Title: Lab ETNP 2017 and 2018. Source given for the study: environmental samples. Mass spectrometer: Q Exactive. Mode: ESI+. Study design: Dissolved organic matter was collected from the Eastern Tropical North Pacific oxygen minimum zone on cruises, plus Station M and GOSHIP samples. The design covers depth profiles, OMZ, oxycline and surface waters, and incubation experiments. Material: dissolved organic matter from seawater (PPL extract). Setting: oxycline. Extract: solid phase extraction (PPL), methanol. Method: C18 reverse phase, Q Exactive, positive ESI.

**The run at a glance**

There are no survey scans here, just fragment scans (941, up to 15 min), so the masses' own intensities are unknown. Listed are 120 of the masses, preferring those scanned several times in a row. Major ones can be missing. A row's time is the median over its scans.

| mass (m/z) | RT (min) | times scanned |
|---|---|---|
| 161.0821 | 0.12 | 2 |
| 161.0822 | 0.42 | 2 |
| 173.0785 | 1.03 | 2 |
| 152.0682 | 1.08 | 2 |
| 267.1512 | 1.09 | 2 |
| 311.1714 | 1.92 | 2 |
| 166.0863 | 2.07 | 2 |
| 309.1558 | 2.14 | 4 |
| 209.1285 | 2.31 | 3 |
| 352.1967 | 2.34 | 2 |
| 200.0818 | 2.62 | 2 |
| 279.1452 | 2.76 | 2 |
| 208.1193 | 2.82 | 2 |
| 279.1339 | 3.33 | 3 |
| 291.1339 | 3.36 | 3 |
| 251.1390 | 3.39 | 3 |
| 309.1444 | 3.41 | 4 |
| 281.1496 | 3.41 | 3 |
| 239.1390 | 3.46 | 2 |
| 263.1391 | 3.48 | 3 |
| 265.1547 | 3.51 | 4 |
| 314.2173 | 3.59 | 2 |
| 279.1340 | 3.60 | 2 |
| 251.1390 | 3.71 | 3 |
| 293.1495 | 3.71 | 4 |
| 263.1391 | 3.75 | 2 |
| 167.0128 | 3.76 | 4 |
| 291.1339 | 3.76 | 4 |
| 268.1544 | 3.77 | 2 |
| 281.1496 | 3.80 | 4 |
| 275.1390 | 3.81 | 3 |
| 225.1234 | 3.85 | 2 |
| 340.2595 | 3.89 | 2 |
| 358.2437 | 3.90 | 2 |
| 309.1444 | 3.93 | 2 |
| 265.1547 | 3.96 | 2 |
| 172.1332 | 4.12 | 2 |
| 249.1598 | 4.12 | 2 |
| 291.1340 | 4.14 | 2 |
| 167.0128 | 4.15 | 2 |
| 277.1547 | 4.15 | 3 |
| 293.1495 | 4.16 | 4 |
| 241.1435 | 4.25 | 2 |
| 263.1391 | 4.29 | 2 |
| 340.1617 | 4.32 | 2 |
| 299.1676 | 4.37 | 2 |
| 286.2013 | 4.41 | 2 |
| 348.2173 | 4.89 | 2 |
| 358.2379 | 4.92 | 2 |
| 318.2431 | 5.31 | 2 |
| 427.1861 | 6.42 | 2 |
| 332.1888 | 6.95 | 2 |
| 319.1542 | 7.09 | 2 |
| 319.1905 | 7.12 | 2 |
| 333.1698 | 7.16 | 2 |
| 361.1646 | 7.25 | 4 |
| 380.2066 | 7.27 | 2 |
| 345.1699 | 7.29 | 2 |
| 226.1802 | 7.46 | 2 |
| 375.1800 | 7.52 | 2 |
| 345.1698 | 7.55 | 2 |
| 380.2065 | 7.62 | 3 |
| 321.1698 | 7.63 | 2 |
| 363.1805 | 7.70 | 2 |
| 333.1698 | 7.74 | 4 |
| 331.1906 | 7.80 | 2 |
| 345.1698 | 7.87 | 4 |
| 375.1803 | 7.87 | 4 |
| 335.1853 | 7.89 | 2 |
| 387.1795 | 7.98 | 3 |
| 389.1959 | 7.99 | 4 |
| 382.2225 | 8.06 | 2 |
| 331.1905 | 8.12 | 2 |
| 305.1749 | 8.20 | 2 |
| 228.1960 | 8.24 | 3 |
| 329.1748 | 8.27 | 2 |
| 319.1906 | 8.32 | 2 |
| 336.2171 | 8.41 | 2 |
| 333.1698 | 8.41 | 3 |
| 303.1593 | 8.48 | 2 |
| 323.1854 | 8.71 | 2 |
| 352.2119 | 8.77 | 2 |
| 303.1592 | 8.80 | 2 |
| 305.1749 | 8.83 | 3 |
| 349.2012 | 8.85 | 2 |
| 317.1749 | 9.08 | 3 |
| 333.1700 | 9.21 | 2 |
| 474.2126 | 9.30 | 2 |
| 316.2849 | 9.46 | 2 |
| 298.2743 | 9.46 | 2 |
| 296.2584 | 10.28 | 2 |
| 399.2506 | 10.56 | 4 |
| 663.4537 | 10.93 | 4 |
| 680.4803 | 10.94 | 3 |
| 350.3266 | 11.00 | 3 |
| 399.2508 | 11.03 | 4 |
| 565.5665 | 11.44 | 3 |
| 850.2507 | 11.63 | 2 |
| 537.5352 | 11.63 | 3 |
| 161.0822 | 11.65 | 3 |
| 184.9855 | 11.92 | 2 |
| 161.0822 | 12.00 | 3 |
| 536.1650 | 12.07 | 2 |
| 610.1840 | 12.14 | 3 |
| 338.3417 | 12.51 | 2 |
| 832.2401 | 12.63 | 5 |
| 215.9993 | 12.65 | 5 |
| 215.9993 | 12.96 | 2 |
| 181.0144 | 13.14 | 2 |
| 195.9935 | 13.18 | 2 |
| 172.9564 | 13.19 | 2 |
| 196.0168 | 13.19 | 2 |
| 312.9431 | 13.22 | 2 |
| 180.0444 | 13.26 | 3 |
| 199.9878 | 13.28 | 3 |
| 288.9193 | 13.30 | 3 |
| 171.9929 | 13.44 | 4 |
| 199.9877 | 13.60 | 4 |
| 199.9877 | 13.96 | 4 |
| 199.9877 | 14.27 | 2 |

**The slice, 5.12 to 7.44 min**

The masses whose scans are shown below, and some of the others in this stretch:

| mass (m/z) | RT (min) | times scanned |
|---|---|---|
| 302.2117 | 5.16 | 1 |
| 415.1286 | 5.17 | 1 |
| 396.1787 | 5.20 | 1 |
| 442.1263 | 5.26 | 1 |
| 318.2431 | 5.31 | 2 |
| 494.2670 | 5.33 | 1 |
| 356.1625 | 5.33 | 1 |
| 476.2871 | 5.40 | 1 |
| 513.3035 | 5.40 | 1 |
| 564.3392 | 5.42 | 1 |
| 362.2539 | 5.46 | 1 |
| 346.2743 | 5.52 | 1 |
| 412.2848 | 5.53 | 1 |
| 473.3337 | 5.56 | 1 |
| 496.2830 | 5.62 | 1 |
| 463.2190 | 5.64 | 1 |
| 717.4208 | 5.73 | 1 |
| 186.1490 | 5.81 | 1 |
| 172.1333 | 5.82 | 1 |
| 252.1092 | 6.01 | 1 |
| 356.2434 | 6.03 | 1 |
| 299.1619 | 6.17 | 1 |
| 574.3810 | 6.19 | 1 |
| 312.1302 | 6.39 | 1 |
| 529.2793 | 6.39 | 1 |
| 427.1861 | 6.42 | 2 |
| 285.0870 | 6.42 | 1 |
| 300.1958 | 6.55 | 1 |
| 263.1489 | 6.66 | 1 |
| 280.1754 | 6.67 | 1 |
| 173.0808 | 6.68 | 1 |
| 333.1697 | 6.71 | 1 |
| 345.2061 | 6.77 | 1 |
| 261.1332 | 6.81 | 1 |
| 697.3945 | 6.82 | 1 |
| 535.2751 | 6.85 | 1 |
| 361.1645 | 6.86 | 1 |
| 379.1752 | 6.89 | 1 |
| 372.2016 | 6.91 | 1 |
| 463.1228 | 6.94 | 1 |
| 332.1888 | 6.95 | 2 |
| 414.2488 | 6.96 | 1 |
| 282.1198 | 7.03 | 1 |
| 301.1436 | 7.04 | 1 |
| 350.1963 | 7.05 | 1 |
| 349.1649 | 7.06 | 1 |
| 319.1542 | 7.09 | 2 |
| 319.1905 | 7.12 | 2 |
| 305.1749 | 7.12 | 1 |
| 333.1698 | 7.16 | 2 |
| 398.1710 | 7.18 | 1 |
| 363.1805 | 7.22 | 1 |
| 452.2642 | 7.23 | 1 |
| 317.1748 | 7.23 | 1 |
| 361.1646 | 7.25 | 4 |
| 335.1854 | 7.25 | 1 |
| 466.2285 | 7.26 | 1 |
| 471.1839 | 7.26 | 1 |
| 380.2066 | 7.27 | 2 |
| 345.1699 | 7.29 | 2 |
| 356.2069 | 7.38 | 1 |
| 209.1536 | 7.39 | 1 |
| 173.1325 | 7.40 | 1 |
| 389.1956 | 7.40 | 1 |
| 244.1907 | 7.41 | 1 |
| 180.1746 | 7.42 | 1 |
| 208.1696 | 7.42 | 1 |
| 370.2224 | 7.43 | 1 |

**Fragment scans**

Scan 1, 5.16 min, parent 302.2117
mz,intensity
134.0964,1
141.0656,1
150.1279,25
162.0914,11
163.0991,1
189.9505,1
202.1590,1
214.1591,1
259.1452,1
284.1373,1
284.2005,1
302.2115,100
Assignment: Composition C19H28NO2+; not identified further. Estimated probability 0.93.
Assigned peaks: 134.0964 = C9H12N+; 150.1279 = C10H16N+; 162.0914 = C10H12NO+; 302.2115 = C19H28NO2+ precursor

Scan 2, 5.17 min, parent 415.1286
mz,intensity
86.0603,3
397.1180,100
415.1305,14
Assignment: Ion C24H19N2O5+; neutral C24H18N2O5, RDBE 17; structure open.
Assigned peaks: 397.1180 = C24H17N2O4+ (H2O lost); 415.1305 = C24H19N2O5+ precursor

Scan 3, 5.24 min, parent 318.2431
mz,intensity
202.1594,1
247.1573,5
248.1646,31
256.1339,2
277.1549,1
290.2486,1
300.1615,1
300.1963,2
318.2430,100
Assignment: Tentative composition C20H32NO2+. Estimated probability 0.77.
Assigned peaks: 247.1573 = C15H21NO2+•; 248.1646 = C15H22NO2+ (C5H10 lost); 318.2430 = C20H32NO2+ precursor

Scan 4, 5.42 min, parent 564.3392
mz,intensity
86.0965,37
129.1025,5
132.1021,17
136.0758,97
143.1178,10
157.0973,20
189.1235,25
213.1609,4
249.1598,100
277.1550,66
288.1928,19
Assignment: Composition C28H46N5O7+; not identified further. Estimated probability 1.00.
Assigned peaks: 86.0965 = C5H12N+; 129.1025 = C6H13N2O+; 132.1021 = C6H14NO2+; 136.0758 = C8H10NO+; 143.1178 = C7H15N2O+; 157.0973 = C7H13N2O2+; 189.1235 = C8H17N2O3+; 249.1598 = C14H21N2O2+; 277.1550 = C15H21N2O3+; 288.1928 = C13H26N3O4+

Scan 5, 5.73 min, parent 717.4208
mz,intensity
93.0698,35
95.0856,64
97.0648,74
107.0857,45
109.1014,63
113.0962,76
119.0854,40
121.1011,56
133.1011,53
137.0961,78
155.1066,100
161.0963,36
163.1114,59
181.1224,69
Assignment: Composition C40H61O11+; not identified further. Estimated probability 0.97.
Assigned peaks: 93.0698 = C7H9+; 95.0856 = C7H11+; 97.0648 = C6H9O+; 107.0857 = C8H11+; 109.1014 = C8H13+; 113.0962 = C7H13O+; 119.0854 = C9H11+; 121.1011 = C9H13+; 133.1011 = C10H13+; 137.0961 = C9H13O+; 155.1066 = C9H15O2+; 161.0963 = C11H13O+; 163.1114 = C11H15O+; 181.1224 = C11H17O2+

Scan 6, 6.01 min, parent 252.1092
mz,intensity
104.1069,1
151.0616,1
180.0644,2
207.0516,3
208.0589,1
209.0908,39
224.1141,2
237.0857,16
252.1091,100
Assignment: Tentative composition C10H14N5O3+. Estimated probability 0.69.
Assigned peaks: 207.0516 = C8H7N4O3+ (C2H7N lost); 209.0908 = C8H11N5O2+•; 224.1141 = C9H14N5O2+ (CO lost); 237.0857 = C9H11N5O3+•; 252.1091 = C10H14N5O3+ precursor

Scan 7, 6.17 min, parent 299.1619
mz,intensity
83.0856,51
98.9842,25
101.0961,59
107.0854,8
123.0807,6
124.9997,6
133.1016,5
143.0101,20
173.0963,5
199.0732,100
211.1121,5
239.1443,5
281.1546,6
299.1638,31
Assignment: Tentative: Bis(2-butoxyethyl) hydrogen phosphate (C12H27O6P, [M+H]+), CCCCOCCOP(=O)(O)OCCOCCCC, or a close isomer.
Assigned peaks: 83.0856 = C6H11+; 98.9842 = H4O4P+; 101.0961 = C6H13O+; 143.0101 = C2H8O5P+; 199.0732 = C6H16O5P+; 299.1638 = C12H28O6P+ precursor

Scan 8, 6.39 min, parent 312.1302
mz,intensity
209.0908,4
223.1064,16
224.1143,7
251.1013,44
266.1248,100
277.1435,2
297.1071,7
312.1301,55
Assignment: Tentative composition C12H18N5O5+. Estimated probability 0.69.
Assigned peaks: 223.1064 = C9H13N5O2+•; 224.1143 = C9H14N5O2+ (C3H4O3 lost); 251.1013 = C10H13N5O3+•; 266.1248 = C11H16N5O3+ (CH2O2 lost); 312.1301 = C12H18N5O5+ precursor

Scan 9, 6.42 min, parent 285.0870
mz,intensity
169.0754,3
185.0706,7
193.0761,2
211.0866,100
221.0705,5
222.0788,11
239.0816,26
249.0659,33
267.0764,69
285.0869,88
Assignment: C15H13N2O4+; most likely C15H12N2O4 as [M+H]+. No structure assigned. Estimated probability 0.97. Class: Harmala alkaloids.
Assigned peaks: 185.0706 = C11H9N2O+; 211.0866 = C13H11N2O+ (C2H2O3 lost); 221.0705 = C14H9N2O+ (CH2O2 + H2O lost); 222.0788 = C14H10N2O+•; 239.0816 = C14H11N2O2+ (CH2O2 lost); 249.0659 = C15H9N2O2+ (2 H2O lost); 267.0764 = C15H11N2O3+ (H2O lost); 285.0869 = C15H13N2O4+ precursor

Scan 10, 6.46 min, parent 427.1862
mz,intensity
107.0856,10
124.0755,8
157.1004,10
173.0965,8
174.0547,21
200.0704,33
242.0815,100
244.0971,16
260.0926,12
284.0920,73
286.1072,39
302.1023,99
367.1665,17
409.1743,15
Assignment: Composition C23H27N2O6+; not identified further. Estimated probability 1.00.
Assigned peaks: 107.0856 = C8H11+; 124.0755 = C7H10NO+; 157.1004 = C12H13+; 173.0965 = C12H13O+; 174.0547 = C10H8NO2+; 200.0704 = C12H10NO2+; 242.0815 = C14H12NO3+; 244.0971 = C14H14NO3+; 260.0926 = C14H14NO4+; 284.0920 = C16H14NO4+; 286.1072 = C16H16NO4+; 302.1023 = C16H16NO5+; 367.1665 = C21H23N2O4+ (C2H4O2 lost)

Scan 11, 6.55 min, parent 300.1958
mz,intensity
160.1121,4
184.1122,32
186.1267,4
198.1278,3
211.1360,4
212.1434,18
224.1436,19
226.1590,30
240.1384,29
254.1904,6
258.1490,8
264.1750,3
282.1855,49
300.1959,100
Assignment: C19H26NO2+; most likely C19H25NO2 as [M+H]+. No structure assigned. Estimated probability 0.86.
Assigned peaks: 160.1121 = C11H14N+; 184.1122 = C13H14N+; 198.1278 = C14H16N+; 212.1434 = C15H18N+ (C4H8O2 lost); 224.1436 = C16H18N+ (C3H8O2 lost); 226.1590 = C16H20N+ (C3H6O2 lost); 240.1384 = C16H18NO+ (C3H8O lost); 254.1904 = C18H24N+ (CH2O2 lost); 258.1490 = C16H20NO2+ (C3H6 lost); 264.1750 = C19H22N+ (2 H2O lost); 282.1855 = C19H24NO+ (H2O lost); 300.1959 = C19H26NO2+ precursor

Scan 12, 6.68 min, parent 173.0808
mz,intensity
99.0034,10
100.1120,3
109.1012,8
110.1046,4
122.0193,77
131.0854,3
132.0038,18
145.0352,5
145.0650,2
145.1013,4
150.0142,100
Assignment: Tentative composition C8H13O4+. This ion alone may not settle the call. Some main peaks are unassigned, so the spectrum may be mixed.

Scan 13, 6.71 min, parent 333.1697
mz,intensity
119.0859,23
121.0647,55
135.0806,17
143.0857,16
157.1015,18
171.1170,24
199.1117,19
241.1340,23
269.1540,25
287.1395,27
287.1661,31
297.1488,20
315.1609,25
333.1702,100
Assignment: C19H25O5+; most likely C19H24O5 as [M+H]+. No structure assigned. Estimated probability 0.71.
Assigned peaks: 119.0859 = C9H11+; 121.0647 = C8H9O+; 135.0806 = C9H11O+; 143.0857 = C11H11+; 157.1015 = C12H13+; 171.1170 = C13H15+; 199.1117 = C14H15O+; 269.1540 = C18H21O2+ (CH2O2 + H2O lost); 297.1488 = C19H21O3+ (2 H2O lost); 333.1702 = C19H25O5+ precursor

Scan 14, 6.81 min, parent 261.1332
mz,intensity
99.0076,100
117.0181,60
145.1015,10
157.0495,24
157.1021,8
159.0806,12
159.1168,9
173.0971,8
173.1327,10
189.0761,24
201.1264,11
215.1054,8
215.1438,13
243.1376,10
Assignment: C12H21O6+; most likely C12H20O6 as [M+H]+. No structure assigned. Estimated probability 0.86.
Assigned peaks: 99.0076 = C4H3O3+; 117.0181 = C4H5O4+; 145.1015 = C11H13+; 157.0495 = C7H9O4+; 159.0806 = C11H11O+; 189.0761 = C8H13O5+ (C4H8O lost)

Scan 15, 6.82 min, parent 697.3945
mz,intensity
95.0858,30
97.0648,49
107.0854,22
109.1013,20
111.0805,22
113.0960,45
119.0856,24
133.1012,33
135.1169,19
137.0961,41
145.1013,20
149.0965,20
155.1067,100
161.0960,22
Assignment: Tentative composition C40H57O10+. Estimated probability 0.72.
Assigned peaks: 95.0858 = C7H11+; 97.0648 = C6H9O+; 107.0854 = C8H11+; 109.1013 = C8H13+; 111.0805 = C7H11O+; 113.0960 = C7H13O+; 119.0856 = C9H11+; 133.1012 = C10H13+; 135.1169 = C10H15+; 137.0961 = C9H13O+; 145.1013 = C11H13+; 149.0965 = C10H13O+; 155.1067 = C9H15O2+; 161.0960 = C11H13O+

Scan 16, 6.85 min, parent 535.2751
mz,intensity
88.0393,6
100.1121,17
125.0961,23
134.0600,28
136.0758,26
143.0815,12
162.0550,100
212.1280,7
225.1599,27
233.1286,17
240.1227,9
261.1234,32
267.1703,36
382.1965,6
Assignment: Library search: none. No formula scored well. Fragments with one fitting formula: 143.0815 C6H11N2O2+, 136.0758 C8H10NO+, 125.0961 C8H13O+, 100.1121 C6H14N+, 88.0393 C3H6NO2+. Possible markers: 136.0758 (tyrosine immonium).

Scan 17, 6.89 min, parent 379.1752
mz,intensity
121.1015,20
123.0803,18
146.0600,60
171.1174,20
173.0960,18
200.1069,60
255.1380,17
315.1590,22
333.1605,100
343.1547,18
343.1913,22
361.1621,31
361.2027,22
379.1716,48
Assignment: C20H27O7+; most likely C20H26O7 as [M+H]+. No structure assigned. Estimated probability 0.85.
Assigned peaks: 121.1015 = C9H13+; 123.0803 = C8H11O+; 171.1174 = C13H15+; 173.0960 = C12H13O+; 255.1380 = C17H19O2+; 315.1590 = C19H23O4+ (CH2O2 + H2O lost); 343.1547 = C20H23O5+ (2 H2O lost); 379.1716 = C20H27O7+ precursor

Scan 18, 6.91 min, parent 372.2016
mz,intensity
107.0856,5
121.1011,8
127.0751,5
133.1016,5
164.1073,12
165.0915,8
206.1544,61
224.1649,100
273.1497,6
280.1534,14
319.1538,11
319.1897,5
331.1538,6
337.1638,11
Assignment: Tentative composition C18H30NO7+. Estimated probability 0.88.
Assigned peaks: 107.0856 = C8H11+; 121.1011 = C9H13+; 127.0751 = C7H11O2+; 133.1016 = C10H13+; 164.1073 = C10H14NO+; 165.0915 = C10H13O2+; 206.1544 = C13H20NO+; 224.1649 = C13H22NO2+; 319.1538 = C18H23O5+ (2 H2O + NH3 lost); 337.1638 = C18H25O6+ (H2O + NH3 lost)

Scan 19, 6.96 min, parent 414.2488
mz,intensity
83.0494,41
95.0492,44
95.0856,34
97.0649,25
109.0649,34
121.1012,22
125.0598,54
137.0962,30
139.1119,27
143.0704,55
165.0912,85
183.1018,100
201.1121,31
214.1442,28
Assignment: C21H36NO7+; most likely C21H35NO7 as [M+H]+. No structure assigned. Estimated probability 0.90.
Assigned peaks: 83.0494 = C5H7O+; 95.0492 = C6H7O+; 95.0856 = C7H11+; 97.0649 = C6H9O+; 109.0649 = C7H9O+; 121.1012 = C9H13+; 125.0598 = C7H9O2+; 137.0962 = C9H13O+; 139.1119 = C9H15O+; 143.0704 = C7H11O3+; 165.0912 = C10H13O2+; 183.1018 = C10H15O3+; 201.1121 = C10H17O4+; 214.1442 = C11H20NO3+

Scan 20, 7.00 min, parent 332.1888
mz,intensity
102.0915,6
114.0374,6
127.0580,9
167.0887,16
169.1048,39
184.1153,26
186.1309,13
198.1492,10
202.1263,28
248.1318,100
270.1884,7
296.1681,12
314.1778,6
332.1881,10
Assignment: Composition C16H30NO4S+; not identified further. Estimated probability 0.97.
Assigned peaks: 102.0915 = C5H12NO+; 114.0374 = C5H8NS+; 127.0580 = C7H11S+; 167.0887 = C10H15S+; 169.1048 = C10H17S+; 184.1153 = C10H18NS+; 186.1309 = C10H20NS+; 198.1492 = C11H20NO2+; 202.1263 = C10H20NOS+; 248.1318 = C11H22NO3S+ (C5H8O lost); 270.1884 = C15H28NOS+ (CH2O3 lost); 296.1681 = C16H26NO2S+ (2 H2O lost); 314.1778 = C16H28NO3S+ (H2O lost); 332.1881 = C16H30NO4S+ precursor

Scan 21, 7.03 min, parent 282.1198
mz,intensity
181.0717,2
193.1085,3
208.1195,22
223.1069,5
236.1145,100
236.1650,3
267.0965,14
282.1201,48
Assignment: C11H16N5O4+; most likely C11H15N5O4 as [M+H]+. No structure assigned. Estimated probability 0.96.
Assigned peaks: 208.1195 = C9H14N5O+ (C2H2O3 lost); 236.1145 = C10H14N5O2+ (CH2O2 lost); 267.0965 = C10H13N5O4+•; 282.1201 = C11H16N5O4+ precursor

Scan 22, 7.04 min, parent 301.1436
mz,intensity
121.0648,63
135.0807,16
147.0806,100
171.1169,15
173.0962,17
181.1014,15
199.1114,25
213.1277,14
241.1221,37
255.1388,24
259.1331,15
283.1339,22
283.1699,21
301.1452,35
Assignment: Composition C18H21O4+; not identified further. Estimated probability 0.98.
Assigned peaks: 121.0648 = C8H9O+; 135.0807 = C9H11O+; 147.0806 = C10H11O+; 171.1169 = C13H15+; 173.0962 = C12H13O+; 181.1014 = C14H13+; 199.1114 = C14H15O+; 213.1277 = C15H17O+ (C3H4O3 lost); 241.1221 = C16H17O2+ (C2H4O2 lost); 255.1388 = C17H19O2+ (CH2O2 lost); 259.1331 = C16H19O3+ (C2H2O lost); 283.1339 = C18H19O3+ (H2O lost); 301.1452 = C18H21O4+ precursor

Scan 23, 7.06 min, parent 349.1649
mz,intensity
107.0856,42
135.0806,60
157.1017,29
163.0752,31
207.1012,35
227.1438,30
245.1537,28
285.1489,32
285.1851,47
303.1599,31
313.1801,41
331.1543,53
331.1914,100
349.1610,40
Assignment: Composition C19H25O6+; not identified further. Estimated probability 1.00.
Assigned peaks: 107.0856 = C8H11+; 135.0806 = C9H11O+; 157.1017 = C12H13+; 163.0752 = C10H11O2+; 207.1012 = C12H15O3+; 227.1438 = C16H19O+; 245.1537 = C16H21O2+; 285.1489 = C18H21O3+ (CH2O2 + H2O lost); 303.1599 = C18H23O4+ (CH2O2 lost); 331.1543 = C19H23O5+ (H2O lost); 349.1610 = C19H25O6+ precursor

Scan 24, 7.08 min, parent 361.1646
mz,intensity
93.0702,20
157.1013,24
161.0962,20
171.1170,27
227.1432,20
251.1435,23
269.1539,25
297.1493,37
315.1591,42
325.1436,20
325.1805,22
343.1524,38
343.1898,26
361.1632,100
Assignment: C20H25O6+; most likely C20H24O6 as [M+H]+. No structure assigned. Estimated probability 0.86.
Assigned peaks: 93.0702 = C7H9+; 157.1013 = C12H13+; 161.0962 = C11H13O+; 171.1170 = C13H15+; 227.1432 = C16H19O+; 251.1435 = C18H19O+; 269.1539 = C18H21O2+ (C2H4O4 lost); 297.1493 = C19H21O3+ (CH2O2 + H2O lost); 315.1591 = C19H23O4+ (CH2O2 lost); 325.1436 = C20H21O4+ (2 H2O lost); 361.1632 = C20H25O6+ precursor

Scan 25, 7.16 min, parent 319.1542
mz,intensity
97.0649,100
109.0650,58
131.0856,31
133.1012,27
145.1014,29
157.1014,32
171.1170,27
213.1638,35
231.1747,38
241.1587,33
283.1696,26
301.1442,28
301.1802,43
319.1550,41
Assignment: C18H23O5+; most likely C18H22O5 as [M+H]+. No structure assigned. Estimated probability 0.86.
Assigned peaks: 97.0649 = C6H9O+; 109.0650 = C7H9O+; 131.0856 = C10H11+; 133.1012 = C10H13+; 145.1014 = C11H13+; 157.1014 = C12H13+; 171.1170 = C13H15+; 213.1638 = C16H21+; 231.1747 = C16H23O+ (C2O4 lost); 241.1587 = C17H21O+ (CH2O4 lost); 301.1442 = C18H21O4+ (H2O lost); 319.1550 = C18H23O5+ precursor

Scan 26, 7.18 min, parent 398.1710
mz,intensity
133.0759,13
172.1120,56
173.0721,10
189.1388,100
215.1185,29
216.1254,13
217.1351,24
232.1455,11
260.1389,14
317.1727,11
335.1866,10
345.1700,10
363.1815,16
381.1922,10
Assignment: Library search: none. No formula scored well. Fragments with one fitting formula: 172.1120 C12H14N+, 133.0759 C8H9N2+.

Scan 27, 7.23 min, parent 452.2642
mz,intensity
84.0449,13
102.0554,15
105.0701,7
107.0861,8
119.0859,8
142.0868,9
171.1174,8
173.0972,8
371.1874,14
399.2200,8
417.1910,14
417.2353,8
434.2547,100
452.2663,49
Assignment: C24H38NO7+; most likely C24H37NO7 as [M+H]+. No structure assigned. Estimated probability 0.71.
Assigned peaks: 84.0449 = C4H6NO+; 102.0554 = C4H8NO2+; 105.0701 = C8H9+; 107.0861 = C8H11+; 119.0859 = C9H11+; 142.0868 = C7H12NO2+; 171.1174 = C13H15+; 173.0972 = C12H13O+; 434.2547 = C24H36NO6+ (H2O lost); 452.2663 = C24H38NO7+ precursor
Chance of each structure for C24H37NO7 [M+H]+: CCN1CC2(COC)CCC(O)C34C5CC6C(=O)C5C(O)(CC6OC)C(O)(C(OC)C23)C14 (0.10); other (0.90)

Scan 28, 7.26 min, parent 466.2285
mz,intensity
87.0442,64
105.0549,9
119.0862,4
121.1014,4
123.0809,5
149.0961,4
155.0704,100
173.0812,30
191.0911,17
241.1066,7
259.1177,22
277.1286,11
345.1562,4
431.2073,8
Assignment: Likely CC(O)CC(=O)OC(C)CC(=O)OC(C)CC(=O)OC(C)CC(=O)OC(C)CC(=O)O (C20H32O11, [M+NH4]+). Estimated probability 0.71. Class: Carboxylic acids and derivatives.
Assigned peaks: 87.0442 = C4H7O2+; 105.0549 = C4H9O3+; 119.0862 = C9H11+; 121.1014 = C9H13+; 123.0809 = C8H11O+; 149.0961 = C10H13O+; 155.0704 = C8H11O3+; 173.0812 = C8H13O4+; 191.0911 = C8H15O5+; 241.1066 = C12H17O5+; 259.1177 = C12H19O6+; 277.1286 = C12H21O7+
Chance of each structure for C20H32O11 [M+NH4]+: CC(O)CC(=O)OC(C)CC(=O)OC(C)CC(=O)OC(C)CC(=O)OC(C)CC(=O)O (0.71); other (0.29)

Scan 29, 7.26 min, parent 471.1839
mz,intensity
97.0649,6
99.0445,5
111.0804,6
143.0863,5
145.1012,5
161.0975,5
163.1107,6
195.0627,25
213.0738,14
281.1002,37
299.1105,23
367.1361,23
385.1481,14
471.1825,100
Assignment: Comes out with scan 28, and together they fit one molecule, C20H32O11, as [M+NH4]+ there and [M+Na]+ here. Tentatively CC(O)CC(=O)OC(C)CC(=O)OC(C)CC(=O)OC(C)CC(=O)OC(C)CC(=O)O (C20H32O11, [M+Na]+). Estimated probability 0.59. Class: Carboxylic acids and derivatives.
Assigned peaks: 97.0649 = C6H9O+; 99.0445 = C5H7O2+; 111.0804 = C7H11O+; 143.0863 = C11H11+; 145.1012 = C11H13+; 195.0627 = C8H12NaO4+; 213.0738 = C8H14NaO5+; 281.1002 = C12H18NaO6+; 299.1105 = C12H20NaO7+; 367.1361 = C16H24NaO8+; 385.1481 = C16H26NaO9+ (C4H6O2 lost); 471.1825 = C20H32NaO11+ precursor
Chance of each structure for C20H32O11 [M+Na]+: CC(O)CC(=O)OC(C)CC(=O)OC(C)CC(=O)OC(C)CC(=O)OC(C)CC(=O)O (0.59); other (0.41)

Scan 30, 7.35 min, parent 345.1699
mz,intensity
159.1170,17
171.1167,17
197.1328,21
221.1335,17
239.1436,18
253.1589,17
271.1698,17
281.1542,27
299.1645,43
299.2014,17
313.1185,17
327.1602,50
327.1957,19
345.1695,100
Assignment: Composition C20H25O5+; not identified further. Estimated probability 1.00.
Assigned peaks: 159.1170 = C12H15+; 171.1167 = C13H15+; 197.1328 = C15H17+; 221.1335 = C17H17+; 239.1436 = C17H19O+; 253.1589 = C18H21O+ (C2H4O4 lost); 271.1698 = C18H23O2+ (C2H2O3 lost); 281.1542 = C19H21O2+ (CH2O2 + H2O lost); 299.1645 = C19H23O3+ (CH2O2 lost); 345.1695 = C20H25O5+ precursor

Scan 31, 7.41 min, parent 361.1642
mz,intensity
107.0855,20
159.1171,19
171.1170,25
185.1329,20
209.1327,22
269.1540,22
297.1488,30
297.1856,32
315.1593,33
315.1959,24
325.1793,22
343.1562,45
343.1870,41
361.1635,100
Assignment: C20H25O6+; most likely C20H24O6 as [M+H]+. No structure assigned. Estimated probability 0.74.
Assigned peaks: 107.0855 = C8H11+; 159.1171 = C12H15+; 171.1170 = C13H15+; 185.1329 = C14H17+; 209.1327 = C16H17+; 269.1540 = C18H21O2+ (C2H4O4 lost); 297.1488 = C19H21O3+ (CH2O2 + H2O lost); 315.1593 = C19H23O4+ (CH2O2 lost); 361.1635 = C20H25O6+ precursor

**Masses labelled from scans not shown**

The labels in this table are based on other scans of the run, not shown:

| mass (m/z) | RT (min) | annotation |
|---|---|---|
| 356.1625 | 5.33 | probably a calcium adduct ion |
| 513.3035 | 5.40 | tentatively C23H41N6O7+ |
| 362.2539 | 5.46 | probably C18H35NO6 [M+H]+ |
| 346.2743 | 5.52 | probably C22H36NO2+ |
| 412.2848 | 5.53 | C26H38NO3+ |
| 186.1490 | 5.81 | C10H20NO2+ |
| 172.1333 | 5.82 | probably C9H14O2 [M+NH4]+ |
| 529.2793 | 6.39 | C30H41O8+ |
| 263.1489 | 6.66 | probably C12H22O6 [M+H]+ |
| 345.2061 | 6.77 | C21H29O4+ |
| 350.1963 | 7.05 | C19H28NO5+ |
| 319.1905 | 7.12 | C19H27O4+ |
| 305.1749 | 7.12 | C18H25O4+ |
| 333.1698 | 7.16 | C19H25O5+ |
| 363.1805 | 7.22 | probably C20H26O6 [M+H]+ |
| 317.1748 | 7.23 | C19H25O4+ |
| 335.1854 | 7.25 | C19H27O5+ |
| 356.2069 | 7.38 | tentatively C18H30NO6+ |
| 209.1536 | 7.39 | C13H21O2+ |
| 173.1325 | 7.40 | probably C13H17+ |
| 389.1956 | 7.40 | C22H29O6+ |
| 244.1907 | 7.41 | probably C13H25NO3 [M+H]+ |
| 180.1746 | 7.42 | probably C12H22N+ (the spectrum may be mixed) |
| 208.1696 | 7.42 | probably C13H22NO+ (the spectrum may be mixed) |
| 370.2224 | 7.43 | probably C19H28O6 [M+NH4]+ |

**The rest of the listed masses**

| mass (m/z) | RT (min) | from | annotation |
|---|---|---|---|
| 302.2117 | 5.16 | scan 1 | C19H28NO2+ |
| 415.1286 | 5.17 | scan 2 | C24H19N2O5+ |
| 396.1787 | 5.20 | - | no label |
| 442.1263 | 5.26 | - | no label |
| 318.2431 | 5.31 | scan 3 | tentatively C20H32NO2+ |
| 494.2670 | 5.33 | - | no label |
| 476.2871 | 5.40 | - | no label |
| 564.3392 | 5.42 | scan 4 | C28H46N5O7+ |
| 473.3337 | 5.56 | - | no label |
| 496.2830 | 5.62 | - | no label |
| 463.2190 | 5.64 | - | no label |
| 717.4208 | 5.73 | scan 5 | C40H61O11+ |
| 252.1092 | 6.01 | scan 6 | tentatively C10H14N5O3+ |
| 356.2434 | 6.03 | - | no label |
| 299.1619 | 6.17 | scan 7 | tentatively Bis(2-butoxyethyl) hydrogen phosphate or an isomer, C12H27O6P [M+H]+, usually a lab contaminant |
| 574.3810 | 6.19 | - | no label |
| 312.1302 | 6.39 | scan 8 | tentatively C12H18N5O5+ |
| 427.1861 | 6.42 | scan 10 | C23H27N2O6+ |
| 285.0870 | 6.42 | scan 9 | probably C15H12N2O4 [M+H]+ |
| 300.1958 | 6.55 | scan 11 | probably C19H25NO2 [M+H]+ |
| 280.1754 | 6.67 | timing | probably [M+NH4]+ of the molecule that gives 263.1489 (C12H22O6) |
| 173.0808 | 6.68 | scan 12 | tentatively C8H13O4+ (the spectrum may be mixed) |
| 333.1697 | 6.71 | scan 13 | probably C19H24O5 [M+H]+ |
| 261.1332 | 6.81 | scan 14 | probably C12H20O6 [M+H]+ |
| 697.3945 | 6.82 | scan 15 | tentatively C40H57O10+ |
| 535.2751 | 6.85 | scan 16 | no label |
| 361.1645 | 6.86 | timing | probably [M+H-H2O]+ of the molecule that gives 379.1752 (C20H26O7) |
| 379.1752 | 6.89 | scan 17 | probably C20H26O7 [M+H]+ |
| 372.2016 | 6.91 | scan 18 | tentatively C18H30NO7+ |
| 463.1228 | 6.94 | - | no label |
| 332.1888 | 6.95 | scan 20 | C16H30NO4S+ |
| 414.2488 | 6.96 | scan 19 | probably C21H35NO7 [M+H]+ |
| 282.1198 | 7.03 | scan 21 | probably C11H15N5O4 [M+H]+ |
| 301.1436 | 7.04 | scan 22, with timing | probably [M+H-H2O]+ of the molecule that gives 319.1542 (C18H22O5) |
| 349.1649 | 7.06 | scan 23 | C19H25O6+ |
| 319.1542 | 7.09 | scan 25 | probably C18H22O5 [M+H]+ |
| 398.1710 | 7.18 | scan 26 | no label |
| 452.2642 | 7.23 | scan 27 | probably C24H37NO7 [M+H]+ |
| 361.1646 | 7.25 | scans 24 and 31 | probably C20H24O6 [M+H]+ |
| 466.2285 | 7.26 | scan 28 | likely CC(O)CC(=O)OC(C)CC(=O)OC(C)CC(=O)OC(C)CC(=O)OC(C)CC(=O)O, C20H32O11 [M+NH4]+ |
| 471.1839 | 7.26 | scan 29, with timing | probably [M+Na]+ of the molecule that gives 466.2285 (C20H32O11) |
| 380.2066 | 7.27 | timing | probably [M+NH4]+ of the molecule that gives 363.1805 (C20H26O6) |
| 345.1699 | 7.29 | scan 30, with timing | probably [M+H-H2O]+ of the molecule that gives 363.1805 (C20H26O6) |

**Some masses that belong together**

- At 6.66 min, 2 masses probably come from one molecule, C12H22O6: 263.1489 [M+H]+ and 280.1754 [M+NH4]+.
- At 6.89 min, 2 masses probably come from one molecule, C20H26O7: 379.1752 [M+H]+ and 361.1645 [M+H-H2O]+.
- At 7.09 min, 2 masses probably come from one molecule, C18H22O5: 319.1542 [M+H]+ and 301.1436 [M+H-H2O]+.
- At 7.22 min, 3 masses probably come from one molecule, C20H26O6: 363.1805 [M+H]+, 380.2066 [M+NH4]+ and 345.1699 [M+H-H2O]+.
- At 7.26 min, 2 masses probably come from one molecule, likely CC(O)CC(=O)OC(C)CC(=O)OC(C)CC(=O)OC(C)CC(=O)OC(C)CC(=O)O (C20H32O11): 466.2285 [M+NH4]+ and 471.1839 [M+Na]+.